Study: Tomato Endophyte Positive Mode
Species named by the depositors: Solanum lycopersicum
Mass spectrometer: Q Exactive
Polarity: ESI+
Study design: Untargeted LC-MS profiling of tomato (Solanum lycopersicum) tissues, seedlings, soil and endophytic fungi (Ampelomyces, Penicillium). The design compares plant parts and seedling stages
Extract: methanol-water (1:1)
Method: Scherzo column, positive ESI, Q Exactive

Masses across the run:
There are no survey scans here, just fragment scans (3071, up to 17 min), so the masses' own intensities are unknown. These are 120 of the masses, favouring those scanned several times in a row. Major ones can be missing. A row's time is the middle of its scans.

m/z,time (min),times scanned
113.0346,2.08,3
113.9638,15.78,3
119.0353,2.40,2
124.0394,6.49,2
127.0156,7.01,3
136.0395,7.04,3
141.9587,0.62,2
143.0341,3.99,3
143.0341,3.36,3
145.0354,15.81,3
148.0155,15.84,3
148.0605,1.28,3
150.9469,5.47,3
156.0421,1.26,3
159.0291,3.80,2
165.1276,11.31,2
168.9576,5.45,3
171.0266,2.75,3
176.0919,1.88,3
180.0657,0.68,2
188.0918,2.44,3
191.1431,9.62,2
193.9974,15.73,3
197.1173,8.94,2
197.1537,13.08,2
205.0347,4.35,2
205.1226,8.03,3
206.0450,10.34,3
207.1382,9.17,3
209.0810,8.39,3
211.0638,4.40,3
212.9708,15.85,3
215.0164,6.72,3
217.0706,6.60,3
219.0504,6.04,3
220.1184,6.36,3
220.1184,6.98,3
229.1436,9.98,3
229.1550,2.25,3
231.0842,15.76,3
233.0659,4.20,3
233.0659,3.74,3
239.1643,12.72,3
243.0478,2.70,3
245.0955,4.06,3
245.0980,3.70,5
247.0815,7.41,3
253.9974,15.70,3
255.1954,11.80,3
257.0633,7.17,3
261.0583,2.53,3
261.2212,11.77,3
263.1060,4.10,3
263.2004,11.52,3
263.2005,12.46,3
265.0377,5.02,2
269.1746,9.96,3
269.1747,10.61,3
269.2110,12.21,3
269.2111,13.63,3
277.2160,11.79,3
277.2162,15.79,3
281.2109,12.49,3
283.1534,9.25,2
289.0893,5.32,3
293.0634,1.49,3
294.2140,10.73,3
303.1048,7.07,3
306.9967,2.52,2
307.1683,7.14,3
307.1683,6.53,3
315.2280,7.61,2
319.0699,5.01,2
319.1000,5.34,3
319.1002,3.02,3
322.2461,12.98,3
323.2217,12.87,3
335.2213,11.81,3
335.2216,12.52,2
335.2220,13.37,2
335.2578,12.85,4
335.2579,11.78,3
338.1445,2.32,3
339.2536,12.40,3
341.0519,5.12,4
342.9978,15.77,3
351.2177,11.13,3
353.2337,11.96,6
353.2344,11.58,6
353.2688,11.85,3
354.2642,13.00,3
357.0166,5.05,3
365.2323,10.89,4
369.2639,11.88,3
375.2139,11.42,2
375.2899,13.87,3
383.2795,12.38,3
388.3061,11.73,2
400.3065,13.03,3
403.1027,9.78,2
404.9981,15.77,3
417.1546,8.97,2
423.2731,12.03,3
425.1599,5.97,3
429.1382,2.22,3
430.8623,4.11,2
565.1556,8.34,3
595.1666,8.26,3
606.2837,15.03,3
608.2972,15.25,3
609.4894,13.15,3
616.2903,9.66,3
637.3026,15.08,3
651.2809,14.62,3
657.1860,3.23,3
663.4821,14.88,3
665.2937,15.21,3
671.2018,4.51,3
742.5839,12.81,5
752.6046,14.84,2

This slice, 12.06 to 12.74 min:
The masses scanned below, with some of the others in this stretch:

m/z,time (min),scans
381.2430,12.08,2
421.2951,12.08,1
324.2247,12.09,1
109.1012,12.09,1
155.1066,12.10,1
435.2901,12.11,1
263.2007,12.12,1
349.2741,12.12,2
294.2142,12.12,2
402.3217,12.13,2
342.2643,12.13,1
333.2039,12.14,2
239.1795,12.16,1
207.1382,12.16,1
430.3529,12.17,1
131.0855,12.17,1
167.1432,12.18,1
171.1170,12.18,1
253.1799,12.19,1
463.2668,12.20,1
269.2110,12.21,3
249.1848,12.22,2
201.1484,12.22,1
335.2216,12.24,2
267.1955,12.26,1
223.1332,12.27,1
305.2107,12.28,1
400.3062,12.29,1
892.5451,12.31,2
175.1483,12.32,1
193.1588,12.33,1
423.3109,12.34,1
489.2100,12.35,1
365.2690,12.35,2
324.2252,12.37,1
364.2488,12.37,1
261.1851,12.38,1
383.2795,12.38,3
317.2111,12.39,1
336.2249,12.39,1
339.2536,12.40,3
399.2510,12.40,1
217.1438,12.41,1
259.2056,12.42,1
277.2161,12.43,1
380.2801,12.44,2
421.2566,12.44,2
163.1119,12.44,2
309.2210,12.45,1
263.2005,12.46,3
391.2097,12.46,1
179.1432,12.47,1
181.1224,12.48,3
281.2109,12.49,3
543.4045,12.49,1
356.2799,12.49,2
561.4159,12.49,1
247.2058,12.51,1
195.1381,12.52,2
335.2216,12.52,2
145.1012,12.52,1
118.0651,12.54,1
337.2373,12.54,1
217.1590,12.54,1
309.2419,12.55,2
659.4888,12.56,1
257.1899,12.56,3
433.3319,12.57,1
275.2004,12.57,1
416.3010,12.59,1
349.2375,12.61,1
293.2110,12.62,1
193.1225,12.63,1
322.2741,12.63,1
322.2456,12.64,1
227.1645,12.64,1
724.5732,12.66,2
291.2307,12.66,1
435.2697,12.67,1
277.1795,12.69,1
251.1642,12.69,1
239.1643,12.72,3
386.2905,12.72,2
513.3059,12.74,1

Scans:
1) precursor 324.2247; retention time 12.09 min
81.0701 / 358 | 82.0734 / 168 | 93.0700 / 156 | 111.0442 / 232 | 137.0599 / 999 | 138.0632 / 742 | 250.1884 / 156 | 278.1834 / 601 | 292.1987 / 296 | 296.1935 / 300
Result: Mass differences fit C2H4 to 296.1935, CH4O to 292.1987, C2H6O to 278.1834. Fragments with one fitting formula: 111.0442 C6H7O2+, 93.0700 C7H9+, 81.0701 C6H9+.

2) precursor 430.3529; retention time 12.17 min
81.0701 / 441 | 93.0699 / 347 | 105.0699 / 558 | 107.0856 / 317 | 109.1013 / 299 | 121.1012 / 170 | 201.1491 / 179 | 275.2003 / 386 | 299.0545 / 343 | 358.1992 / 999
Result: Fragments with one fitting formula: 109.1013 C8H13+, 107.0856 C8H11+, 105.0699 C8H9+, 93.0699 C7H9+, 81.0701 C6H9+.

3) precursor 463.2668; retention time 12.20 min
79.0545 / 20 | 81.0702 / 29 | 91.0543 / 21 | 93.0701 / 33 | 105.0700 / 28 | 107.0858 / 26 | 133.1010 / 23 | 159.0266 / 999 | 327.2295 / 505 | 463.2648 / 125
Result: Candidate ion formulas, none certain: C24H40NaO7+ 0.47.

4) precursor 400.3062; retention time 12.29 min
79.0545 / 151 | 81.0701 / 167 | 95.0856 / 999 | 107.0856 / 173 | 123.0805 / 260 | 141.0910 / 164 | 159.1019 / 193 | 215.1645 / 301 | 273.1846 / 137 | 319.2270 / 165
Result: Best ion formula, uncertain: C22H42NO5+.
Peaks: 319.2270: C20H31O3+; 215.1645: C12H23O3+; 159.1019: C8H15O3+; 141.0910: C8H13O2+; 123.0805: C8H11O+; 107.0856: C8H11+; 95.0856: C7H11+; 81.0701: C6H9+; 79.0545: C6H7+

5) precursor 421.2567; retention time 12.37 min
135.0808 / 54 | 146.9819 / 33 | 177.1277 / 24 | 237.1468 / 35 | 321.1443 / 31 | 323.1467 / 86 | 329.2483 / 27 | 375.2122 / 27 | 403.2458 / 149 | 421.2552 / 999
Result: C22H38NaO6+; most likely C22H38O6 as [M+Na]+. No structure assigned. A better scan would help confirm this.
Peaks: 421.2552: precursor; 403.2458: C22H36NaO5+ loss of H2O; 329.2483: C22H33O2+; 323.1467: C15H24NaO6+ loss of C7H14; 237.1468: C12H22NaO3+; 177.1277: C12H17O+; 135.0808: C9H11O+

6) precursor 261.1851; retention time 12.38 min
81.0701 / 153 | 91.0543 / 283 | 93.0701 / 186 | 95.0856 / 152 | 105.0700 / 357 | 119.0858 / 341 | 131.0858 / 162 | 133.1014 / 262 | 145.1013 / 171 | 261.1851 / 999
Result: Ion formula C17H25O2+; adduct and structure open.
Peaks: 261.1851: precursor; 145.1013: C11H13+; 133.1014: C10H13+; 131.0858: C10H11+; 119.0858: C9H11+; 105.0700: C8H9+; 95.0856: C7H11+; 93.0701: C7H9+; 91.0543: C7H7+; 81.0701: C6H9+

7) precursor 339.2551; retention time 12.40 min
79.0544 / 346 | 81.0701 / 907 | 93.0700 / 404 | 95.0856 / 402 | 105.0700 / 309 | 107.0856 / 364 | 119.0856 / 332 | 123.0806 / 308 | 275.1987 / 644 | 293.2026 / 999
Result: C20H35O4+; most likely C20H34O4 as [M+H]+. No structure assigned.
Peaks: 123.0806: C8H11O+; 119.0856: C9H11+; 107.0856: C8H11+; 105.0700: C8H9+; 95.0856: C7H11+; 93.0700: C7H9+; 81.0701: C6H9+; 79.0544: C6H7+

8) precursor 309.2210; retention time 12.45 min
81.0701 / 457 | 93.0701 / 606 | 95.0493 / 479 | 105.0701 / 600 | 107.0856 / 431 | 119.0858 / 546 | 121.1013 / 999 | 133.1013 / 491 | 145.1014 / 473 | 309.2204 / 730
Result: Ion formula C22H29O+; adduct and structure open.
Peaks: 309.2204: precursor; 145.1014: C11H13+; 133.1013: C10H13+; 119.0858: C9H11+; 107.0856: C8H11+; 105.0701: C8H9+; 95.0493: C6H7O+; 93.0701: C7H9+; 81.0701: C6H9+
Possible structures (probability): CC(C=CC=C(C)C=CC1C(C)=CC(O)CC1(C)C)=CC=CC=O as [M+H-H2O]+ (0.19); CC(C=CC=C(C)C=CC=CC1=C(C)C=CCC1(C)C)=CC=O as [M+H]+ (0.11); 2,6,11,15-tetramethyloctadeca-2,4,6,8,10,12,14,16-octaenal, CC=CC(C)=CC=CC(C)=CC=CC=C(C)C=CC=C(C)C=O as [M+H]+ (0.04); other (0.66)

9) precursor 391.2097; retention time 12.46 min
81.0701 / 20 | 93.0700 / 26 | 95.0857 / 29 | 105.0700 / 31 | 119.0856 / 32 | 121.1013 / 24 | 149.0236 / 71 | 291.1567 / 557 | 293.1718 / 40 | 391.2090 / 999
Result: C20H32NaO6+; most likely C20H32O6 as [M+Na]+. No structure assigned.
Peaks: 391.2090: precursor; 293.1718: C15H26NaO4+ loss of C5H6O2; 291.1567: C15H24NaO4+; 149.0236: C8H5O3+; 119.0856: C9H11+; 105.0700: C8H9+; 95.0857: C7H11+; 93.0700: C7H9+

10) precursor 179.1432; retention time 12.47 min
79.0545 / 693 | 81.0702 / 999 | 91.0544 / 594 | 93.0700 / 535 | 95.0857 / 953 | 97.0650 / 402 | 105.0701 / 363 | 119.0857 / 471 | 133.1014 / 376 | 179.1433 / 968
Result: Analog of Perillaldehyde (C=C(C)C1CC=C(C=O)CC1); mass difference +28.0313, +C2H4. So [M+H]+ of C12H18O. Treat the relationship as a lead only.
Peaks: 179.1433: precursor; 133.1014: C10H13+ loss of C2H6O; 119.0857: C9H11+ loss of C3H8O; 105.0701: C8H9+ loss of C4H10O; 97.0650: C6H9O+ loss of C6H10; 95.0857: C7H11+ loss of C5H8O; 93.0700: C7H9+ loss of C5H10O; 91.0544: C7H7+ loss of C5H12O; 81.0702: C6H9+ loss of C6H10O; 79.0545: C6H7+

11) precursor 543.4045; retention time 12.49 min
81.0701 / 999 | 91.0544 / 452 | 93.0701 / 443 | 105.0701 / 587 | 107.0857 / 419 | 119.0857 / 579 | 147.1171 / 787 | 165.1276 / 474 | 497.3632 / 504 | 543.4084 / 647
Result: Ion formula C34H55O5+; adduct and structure open.
Peaks: 543.4084: precursor; 497.3632: C32H49O4+ loss of C2H6O; 165.1276: C11H17O+; 147.1171: C11H15+; 119.0857: C9H11+; 107.0857: C8H11+; 105.0701: C8H9+; 93.0701: C7H9+; 91.0544: C7H7+; 81.0701: C6H9+

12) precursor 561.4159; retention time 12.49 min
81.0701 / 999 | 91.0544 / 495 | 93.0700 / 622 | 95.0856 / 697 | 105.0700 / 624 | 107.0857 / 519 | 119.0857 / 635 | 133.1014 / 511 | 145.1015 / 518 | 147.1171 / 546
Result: Best ion formula, uncertain: C34H57O6+.
Peaks: 147.1171: C11H15+; 145.1015: C11H13+; 133.1014: C10H13+; 119.0857: C9H11+; 107.0857: C8H11+; 105.0700: C8H9+; 95.0856: C7H11+; 93.0700: C7H9+; 91.0544: C7H7+; 81.0701: C6H9+

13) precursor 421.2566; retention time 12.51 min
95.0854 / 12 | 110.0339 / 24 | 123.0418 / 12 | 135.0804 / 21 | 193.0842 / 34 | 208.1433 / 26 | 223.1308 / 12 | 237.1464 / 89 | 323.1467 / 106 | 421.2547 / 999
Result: C22H38NaO6+; most likely C22H38O6 as [M+Na]+. No structure assigned.
Peaks: 421.2547: precursor; 323.1467: C15H24NaO6+ loss of C7H14; 237.1464: C12H22NaO3+; 223.1308: C11H20NaO3+; 193.0842: C9H14NaO3+; 135.0804: C9H11O+; 123.0418: C5H8NaO2+; 95.0854: C7H11+

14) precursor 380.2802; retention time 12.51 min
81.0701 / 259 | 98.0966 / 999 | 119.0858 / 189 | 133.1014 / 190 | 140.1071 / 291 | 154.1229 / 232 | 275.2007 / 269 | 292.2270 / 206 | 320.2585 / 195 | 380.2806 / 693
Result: Ion formula C22H38NO4+; adduct and structure open.
Peaks: 380.2806: precursor; 320.2585: C20H34NO2+ loss of C2H4O2; 292.2270: C18H30NO2+ loss of C4H8O2; 275.2007: C18H27O2+; 154.1229: C9H16NO+; 140.1071: C8H14NO+; 133.1014: C10H13+; 119.0858: C9H11+; 98.0966: C6H12N+; 81.0701: C6H9+

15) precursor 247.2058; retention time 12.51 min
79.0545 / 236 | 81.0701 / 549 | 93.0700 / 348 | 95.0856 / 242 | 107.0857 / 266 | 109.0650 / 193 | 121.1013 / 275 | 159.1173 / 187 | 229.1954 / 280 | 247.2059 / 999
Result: Ion formula C17H27O+; adduct and structure open.
Peaks: 247.2059: precursor; 229.1954: C17H25+ loss of H2O; 159.1173: C12H15+ loss of C5H12O; 109.0650: C7H9O+; 107.0857: C8H11+; 95.0856: C7H11+; 93.0700: C7H9+; 81.0701: C6H9+; 79.0545: C6H7+

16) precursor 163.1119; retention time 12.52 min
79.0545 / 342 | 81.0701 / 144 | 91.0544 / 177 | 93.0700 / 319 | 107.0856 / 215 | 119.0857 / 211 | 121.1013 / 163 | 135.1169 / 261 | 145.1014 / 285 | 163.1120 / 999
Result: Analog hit: 3-(2-methylpropyl)-3a,4,5,6-tetrahydro-2-benzofuran-1(3h)-one | CC(C)CC1OC(=O)C2=CCCCC21 | [M+H-H2O]+ | delta -14.0157 | -CH2. Ion formula C11H15O+. Treat the relationship as a lead only.
Peaks: 163.1120: precursor; 145.1014: C11H13+ loss of H2O; 135.1169: C10H15+ loss of CO; 119.0857: C9H11+ loss of C2H4O; 107.0856: C8H11+ loss of C3H4O; 93.0700: C7H9+ loss of C4H6O; 91.0544: C7H7+ loss of C4H8O; 81.0701: C6H9+ loss of C5H6O; 79.0545: C6H7+ loss of C5H8O

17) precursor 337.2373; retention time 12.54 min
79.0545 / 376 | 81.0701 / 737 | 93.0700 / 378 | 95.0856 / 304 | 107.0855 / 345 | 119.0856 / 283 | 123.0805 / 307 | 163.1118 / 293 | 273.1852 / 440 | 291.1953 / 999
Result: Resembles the [M+H-H2O]+ spectrum of FA 18:3;O2 (m/z 293.2111); the precursor differs by +C2H4O. Ion formula C20H33O4+. The scaffold is a hypothesis.
Peaks: 163.1118: C11H15O+; 123.0805: C8H11O+; 119.0856: C9H11+; 107.0855: C8H11+; 95.0856: C7H11+; 93.0700: C7H9+; 81.0701: C6H9+; 79.0545: C6H7+

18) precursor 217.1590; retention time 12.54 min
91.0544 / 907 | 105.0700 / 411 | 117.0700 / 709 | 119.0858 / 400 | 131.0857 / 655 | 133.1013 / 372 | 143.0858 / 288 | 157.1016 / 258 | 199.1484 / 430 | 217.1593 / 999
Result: Ion formula C15H21O+; adduct and structure open.
Peaks: 217.1593: precursor; 199.1484: C15H19+ loss of H2O; 157.1016: C12H13+ loss of C3H8O; 143.0858: C11H11+ loss of C4H10O; 133.1013: C10H13+ loss of C5H8O; 131.0857: C10H11+ loss of C5H10O; 119.0858: C9H11+ loss of C6H10O; 117.0700: C9H9+; 105.0700: C8H9+; 91.0544: C7H7+

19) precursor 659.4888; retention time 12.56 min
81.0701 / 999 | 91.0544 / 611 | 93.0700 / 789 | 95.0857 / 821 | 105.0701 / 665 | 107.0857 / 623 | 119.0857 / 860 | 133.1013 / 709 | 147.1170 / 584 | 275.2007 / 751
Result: Candidate ion formulas, none certain: C40H67O7+ 0.82. If right, neutral C40H66O7, [M+H]+. Assuming C40H67O7+: fragments: 275.2007 C18H27O2+, 147.1170 C11H15+, 133.1013 C10H13+, 119.0857 C9H11+, 107.0857 C8H11+, 105.0701 C8H9+, 95.0857 C7H11+, 93.0700 C7H9+, 91.0544 C7H7+, 81.0701 C6H9+.

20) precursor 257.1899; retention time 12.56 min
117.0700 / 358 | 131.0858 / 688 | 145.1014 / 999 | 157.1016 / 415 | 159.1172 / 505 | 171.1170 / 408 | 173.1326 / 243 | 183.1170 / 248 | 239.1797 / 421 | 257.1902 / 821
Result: Ion formula C18H25O+; adduct and structure open.
Peaks: 257.1902: precursor; 239.1797: C18H23+ loss of H2O; 183.1170: C14H15+ loss of C4H10O; 173.1326: C13H17+ loss of C5H8O; 171.1170: C13H15+ loss of C5H10O; 159.1172: C12H15+ loss of C6H10O; 157.1016: C12H13+; 145.1014: C11H13+; 131.0858: C10H11+; 117.0700: C9H9+

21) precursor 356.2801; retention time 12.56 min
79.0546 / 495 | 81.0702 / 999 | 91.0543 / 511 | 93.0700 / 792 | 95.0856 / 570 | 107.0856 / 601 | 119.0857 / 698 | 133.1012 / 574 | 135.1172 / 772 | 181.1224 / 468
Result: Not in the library, but it fragments like rosiptor (C=C1CCC2C(CN)C(C3(C)CCC(O)CC3CO)CCC12C) offset by +34.0055 = +H2O2. That gives C20H37NO4 ([M+H]+). The scaffold is a hypothesis.
Peaks: 181.1224: C11H17O2+; 135.1172: C10H15+; 133.1012: C10H13+; 119.0857: C9H11+; 107.0856: C8H11+; 95.0856: C7H11+; 93.0700: C7H9+; 91.0543: C7H7+; 81.0702: C6H9+; 79.0546: C6H7+

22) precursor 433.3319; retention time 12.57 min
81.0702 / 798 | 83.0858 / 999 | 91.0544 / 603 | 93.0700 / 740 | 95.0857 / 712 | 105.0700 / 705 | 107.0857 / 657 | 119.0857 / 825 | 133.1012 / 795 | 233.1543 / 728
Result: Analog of [12-hydroxy-6-(hydroxymethyl)-10-methyl-2-(4-methylpent-3-enyl)dodeca-2,6,10-trienyl] acetate (CC(=O)OCC(=CCCC(=CCCC(C)=CCO)CO)CCC=C(C)C); mass difference +68.0626, +C5H8. Formula C27H44O4, [M+H]+. The scaffold is a hypothesis.
Peaks: 133.1012: C10H13+; 119.0857: C9H11+; 107.0857: C8H11+; 105.0700: C8H9+; 95.0857: C7H11+; 93.0700: C7H9+; 91.0544: C7H7+; 81.0702: C6H9+

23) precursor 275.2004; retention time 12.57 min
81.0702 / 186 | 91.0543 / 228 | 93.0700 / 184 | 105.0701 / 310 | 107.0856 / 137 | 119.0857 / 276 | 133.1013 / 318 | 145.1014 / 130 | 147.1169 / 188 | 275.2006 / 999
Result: Ion formula C18H27O2+; adduct and structure open. Class: Fatty Acyls.
Peaks: 275.2006: precursor; 147.1169: C11H15+; 145.1014: C11H13+; 133.1013: C10H13+; 119.0857: C9H11+; 107.0856: C8H11+; 105.0701: C8H9+; 93.0700: C7H9+; 91.0543: C7H7+; 81.0702: C6H9+

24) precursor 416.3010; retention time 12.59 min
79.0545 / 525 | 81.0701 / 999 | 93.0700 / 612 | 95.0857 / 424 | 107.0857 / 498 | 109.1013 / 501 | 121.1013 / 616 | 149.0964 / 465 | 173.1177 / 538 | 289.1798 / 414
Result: C22H42NO6+; most likely C22H38O6 as [M+NH4]+. No structure assigned. Another ion of the same compound would help confirm this.
Peaks: 173.1177: C9H17O3+; 149.0964: C10H13O+; 109.1013: C8H13+; 107.0857: C8H11+; 95.0857: C7H11+; 93.0700: C7H9+; 81.0701: C6H9+; 79.0545: C6H7+

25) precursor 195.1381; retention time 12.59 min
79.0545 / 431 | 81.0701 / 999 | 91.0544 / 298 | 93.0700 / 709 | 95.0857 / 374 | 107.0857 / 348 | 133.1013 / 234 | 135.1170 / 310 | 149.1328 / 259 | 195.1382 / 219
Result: Ion formula C12H19O2+; adduct and structure open. Possibly formed in the source.
Peaks: 195.1382: precursor; 149.1328: C11H17+ loss of CH2O2; 135.1170: C10H15+ loss of C2H4O2; 133.1013: C10H13+ loss of C2H6O2; 107.0857: C8H11+ loss of C4H8O2; 95.0857: C7H11+; 93.0700: C7H9+; 91.0544: C7H7+; 81.0701: C6H9+; 79.0545: C6H7+

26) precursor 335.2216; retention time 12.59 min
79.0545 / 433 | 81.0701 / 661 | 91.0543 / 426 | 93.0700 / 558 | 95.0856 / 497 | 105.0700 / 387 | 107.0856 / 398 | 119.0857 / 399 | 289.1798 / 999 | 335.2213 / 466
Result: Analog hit: FA 18:3;O2 | [M+H-H2O]+ | delta +42.0106 | +C2H2O. That gives C20H31O4+. Probably an acetyl group added; the site is not known. The formula is firmer than the structure.
Peaks: 335.2213: precursor; 119.0857: C9H11+; 107.0856: C8H11+; 105.0700: C8H9+; 95.0856: C7H11+; 93.0700: C7H9+; 91.0543: C7H7+; 81.0701: C6H9+; 79.0545: C6H7+

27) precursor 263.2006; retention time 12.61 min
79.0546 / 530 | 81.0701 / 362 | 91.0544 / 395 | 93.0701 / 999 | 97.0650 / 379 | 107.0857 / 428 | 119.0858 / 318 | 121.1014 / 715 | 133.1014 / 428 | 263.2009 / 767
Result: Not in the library, but it fragments like nandrolone (CC12CCC3C4=C(CCC3C1CCC2O)CC(=O)CC4) offset by -12.0000 = -C. Ion C17H27O2+, neutral C17H26O2. The formula is firmer than the structure.
Peaks: 263.2009: precursor; 133.1014: C10H13+; 119.0858: C9H11+; 107.0857: C8H11+; 97.0650: C6H9O+; 93.0701: C7H9+; 91.0544: C7H7+; 81.0701: C6H9+; 79.0546: C6H7+

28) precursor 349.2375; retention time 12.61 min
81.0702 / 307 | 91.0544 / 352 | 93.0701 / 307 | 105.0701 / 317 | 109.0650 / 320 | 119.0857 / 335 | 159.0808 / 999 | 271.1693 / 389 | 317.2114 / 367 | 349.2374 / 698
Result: Ion formula C21H33O4+; adduct and structure open.
Peaks: 349.2374: precursor; 317.2114: C20H29O3+ loss of CH4O; 271.1693: C18H23O2+; 159.0808: C11H11O+; 119.0857: C9H11+; 109.0650: C7H9O+; 105.0701: C8H9+; 93.0701: C7H9+; 91.0544: C7H7+; 81.0702: C6H9+

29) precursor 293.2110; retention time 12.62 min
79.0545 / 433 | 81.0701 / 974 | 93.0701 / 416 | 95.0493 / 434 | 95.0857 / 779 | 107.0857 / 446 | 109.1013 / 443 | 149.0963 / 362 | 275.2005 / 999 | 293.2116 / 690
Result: Ion formula C18H29O3+; adduct and structure open. Class: Fatty Acyls.
Peaks: 293.2116: precursor; 275.2005: C18H27O2+ loss of H2O; 149.0963: C10H13O+; 109.1013: C8H13+; 107.0857: C8H11+; 95.0857: C7H11+; 95.0493: C6H7O+; 93.0701: C7H9+; 81.0701: C6H9+; 79.0545: C6H7+

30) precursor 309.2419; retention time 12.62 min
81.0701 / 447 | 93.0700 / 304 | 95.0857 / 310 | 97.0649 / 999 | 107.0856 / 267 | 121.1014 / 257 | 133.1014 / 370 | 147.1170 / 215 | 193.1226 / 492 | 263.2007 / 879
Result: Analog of FA 18:2; mass difference +27.9949, +CO. That gives C19H32O3 ([M+H]+). The scaffold is a hypothesis.
Peaks: 147.1170: C11H15+; 133.1014: C10H13+; 107.0856: C8H11+; 97.0649: C6H9O+; 95.0857: C7H11+; 93.0700: C7H9+; 81.0701: C6H9+

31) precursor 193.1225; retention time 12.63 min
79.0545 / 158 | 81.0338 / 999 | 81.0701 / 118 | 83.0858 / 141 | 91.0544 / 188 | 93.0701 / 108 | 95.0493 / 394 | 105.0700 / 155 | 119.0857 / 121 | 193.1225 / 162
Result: Ion formula C12H17O2+; adduct and structure open. Possibly formed in the source.
Peaks: 193.1225: precursor; 119.0857: C9H11+ loss of C3H6O2; 105.0700: C8H9+ loss of C4H8O2; 95.0493: C6H7O+ loss of C6H10O; 93.0701: C7H9+; 91.0544: C7H7+; 83.0858: C6H11+; 81.0701: C6H9+; 81.0338: C5H5O+; 79.0545: C6H7+

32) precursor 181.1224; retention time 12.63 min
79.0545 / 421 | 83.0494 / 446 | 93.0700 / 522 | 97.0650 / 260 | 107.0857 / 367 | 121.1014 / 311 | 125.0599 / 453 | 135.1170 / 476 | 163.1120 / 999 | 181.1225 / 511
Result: Ion formula C11H17O2+; adduct and structure open. Possibly formed in the source.
Peaks: 181.1225: precursor; 163.1120: C11H15O+ loss of H2O; 135.1170: C10H15+ loss of CH2O2; 125.0599: C7H9O2+ loss of C4H8; 107.0857: C8H11+ loss of C3H6O2; 97.0650: C6H9O+ loss of C5H8O; 93.0700: C7H9+ loss of C4H8O2; 83.0494: C5H7O+ loss of C6H10O; 79.0545: C6H7+

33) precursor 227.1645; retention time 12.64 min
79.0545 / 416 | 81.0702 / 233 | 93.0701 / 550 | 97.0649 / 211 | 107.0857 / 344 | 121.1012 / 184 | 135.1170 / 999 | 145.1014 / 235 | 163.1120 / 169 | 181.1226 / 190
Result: Ion formula C13H23O3+; adduct and structure open.
Peaks: 181.1226: C11H17O2+ loss of C2H6O; 163.1120: C11H15O+; 145.1014: C11H13+; 135.1170: C10H15+ loss of C3H8O3; 107.0857: C8H11+; 97.0649: C6H9O+; 93.0701: C7H9+; 81.0702: C6H9+; 79.0545: C6H7+

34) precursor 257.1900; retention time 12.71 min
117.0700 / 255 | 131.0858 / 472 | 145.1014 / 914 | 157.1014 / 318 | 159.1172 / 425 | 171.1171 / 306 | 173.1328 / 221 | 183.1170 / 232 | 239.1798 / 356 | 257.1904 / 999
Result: Ion formula C18H25O+; adduct and structure open.
Peaks: 257.1904: precursor; 239.1798: C18H23+ loss of H2O; 183.1170: C14H15+ loss of C4H10O; 173.1328: C13H17+ loss of C5H8O; 171.1171: C13H15+ loss of C5H10O; 159.1172: C12H15+ loss of C6H10O; 157.1014: C12H13+; 145.1014: C11H13+; 131.0858: C10H11+; 117.0700: C9H9+

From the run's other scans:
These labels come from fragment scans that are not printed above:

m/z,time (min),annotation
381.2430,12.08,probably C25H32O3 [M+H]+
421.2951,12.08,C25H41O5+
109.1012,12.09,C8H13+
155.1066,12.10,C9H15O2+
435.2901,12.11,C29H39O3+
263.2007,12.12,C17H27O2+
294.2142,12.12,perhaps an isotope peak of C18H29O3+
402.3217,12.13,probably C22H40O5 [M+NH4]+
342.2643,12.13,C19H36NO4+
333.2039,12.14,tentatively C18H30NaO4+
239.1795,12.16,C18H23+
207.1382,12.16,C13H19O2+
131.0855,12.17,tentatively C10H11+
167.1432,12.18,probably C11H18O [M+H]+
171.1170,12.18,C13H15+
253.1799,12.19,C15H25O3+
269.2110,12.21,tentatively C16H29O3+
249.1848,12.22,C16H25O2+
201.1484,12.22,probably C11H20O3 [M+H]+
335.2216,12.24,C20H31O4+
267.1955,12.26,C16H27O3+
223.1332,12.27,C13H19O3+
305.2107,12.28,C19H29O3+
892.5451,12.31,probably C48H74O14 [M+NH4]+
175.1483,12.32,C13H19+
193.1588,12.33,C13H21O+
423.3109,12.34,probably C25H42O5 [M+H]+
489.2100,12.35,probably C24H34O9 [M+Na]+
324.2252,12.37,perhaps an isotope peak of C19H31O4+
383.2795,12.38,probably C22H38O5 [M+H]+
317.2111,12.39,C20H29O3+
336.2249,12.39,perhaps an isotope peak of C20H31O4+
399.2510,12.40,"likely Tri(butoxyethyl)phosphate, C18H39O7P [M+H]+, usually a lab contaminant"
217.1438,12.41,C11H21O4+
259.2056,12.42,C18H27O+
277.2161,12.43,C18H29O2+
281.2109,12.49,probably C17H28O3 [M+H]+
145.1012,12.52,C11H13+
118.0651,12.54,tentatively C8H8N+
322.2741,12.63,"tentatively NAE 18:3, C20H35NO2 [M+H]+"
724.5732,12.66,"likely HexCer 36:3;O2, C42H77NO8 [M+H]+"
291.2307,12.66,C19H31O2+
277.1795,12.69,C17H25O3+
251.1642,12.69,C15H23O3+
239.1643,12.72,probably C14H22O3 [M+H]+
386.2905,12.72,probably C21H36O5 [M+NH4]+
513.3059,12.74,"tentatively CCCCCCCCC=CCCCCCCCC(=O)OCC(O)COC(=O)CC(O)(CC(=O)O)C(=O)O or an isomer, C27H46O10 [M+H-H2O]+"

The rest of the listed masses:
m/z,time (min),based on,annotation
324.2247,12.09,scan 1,unlabelled
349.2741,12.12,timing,probably [M+H-2H2O]+ of the molecule that gives 402.3217 (C22H40O5)
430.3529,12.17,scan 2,unlabelled
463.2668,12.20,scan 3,unlabelled
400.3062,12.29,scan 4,tentatively C22H42NO5+
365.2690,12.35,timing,probably [M+H-H2O]+ of the molecule that gives 383.2795 (C22H38O5)
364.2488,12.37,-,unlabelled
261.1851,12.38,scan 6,C17H25O2+
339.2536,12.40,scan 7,probably C20H34O4 [M+H]+
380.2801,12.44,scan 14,C22H38NO4+
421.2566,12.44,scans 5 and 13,probably C22H38O6 [M+Na]+
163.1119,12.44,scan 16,C11H15O+
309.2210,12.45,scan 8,C22H29O+
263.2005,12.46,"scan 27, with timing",probably [M+H-H2O]+ of the molecule that gives 281.2109 (C17H28O3)
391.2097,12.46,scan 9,probably C20H32O6 [M+Na]+
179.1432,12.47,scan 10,probably C12H18O [M+H]+
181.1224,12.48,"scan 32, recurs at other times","C11H17O2+ (perhaps background, or a peak's tail)"
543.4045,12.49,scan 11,C34H55O5+
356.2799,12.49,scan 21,probably C20H37NO4 [M+H]+
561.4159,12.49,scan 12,tentatively C34H57O6+
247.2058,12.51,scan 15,C17H27O+
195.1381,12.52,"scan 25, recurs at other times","C12H19O2+ (perhaps background, or a peak's tail)"
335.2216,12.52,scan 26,C20H31O4+
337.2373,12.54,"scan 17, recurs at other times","C20H33O4+ (perhaps background, or a peak's tail)"
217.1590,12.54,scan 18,C15H21O+
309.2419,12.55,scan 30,probably C19H32O3 [M+H]+
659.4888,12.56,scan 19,unlabelled
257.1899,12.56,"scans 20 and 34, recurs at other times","C18H25O+ (perhaps background, or a peak's tail)"
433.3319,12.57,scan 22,probably C27H44O4 [M+H]+
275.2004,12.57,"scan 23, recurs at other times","C18H27O2+ (perhaps background, or a peak's tail)"
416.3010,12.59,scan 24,probably C22H38O6 [M+NH4]+
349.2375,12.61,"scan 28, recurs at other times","C21H33O4+ (perhaps background, or a peak's tail)"
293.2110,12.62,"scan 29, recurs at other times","C18H29O3+ (perhaps background, or a peak's tail)"
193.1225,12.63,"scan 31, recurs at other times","C12H17O2+ (perhaps background, or a peak's tail)"
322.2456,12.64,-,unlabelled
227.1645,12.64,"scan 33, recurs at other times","C13H23O3+ (perhaps background, or a peak's tail)"
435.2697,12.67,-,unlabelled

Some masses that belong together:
- At 12.13 min, 2 masses probably come from one molecule, C22H40O5: 402.3217 [M+NH4]+ and 349.2741 [M+H-2H2O]+.
- At 12.38 min, 2 masses probably come from one molecule, C22H38O5: 383.2795 [M+H]+ and 365.2690 [M+H-H2O]+.
- At 12.49 min, 2 masses probably come from one molecule, C17H28O3: 281.2109 [M+H]+ and 263.2005 [M+H-H2O]+.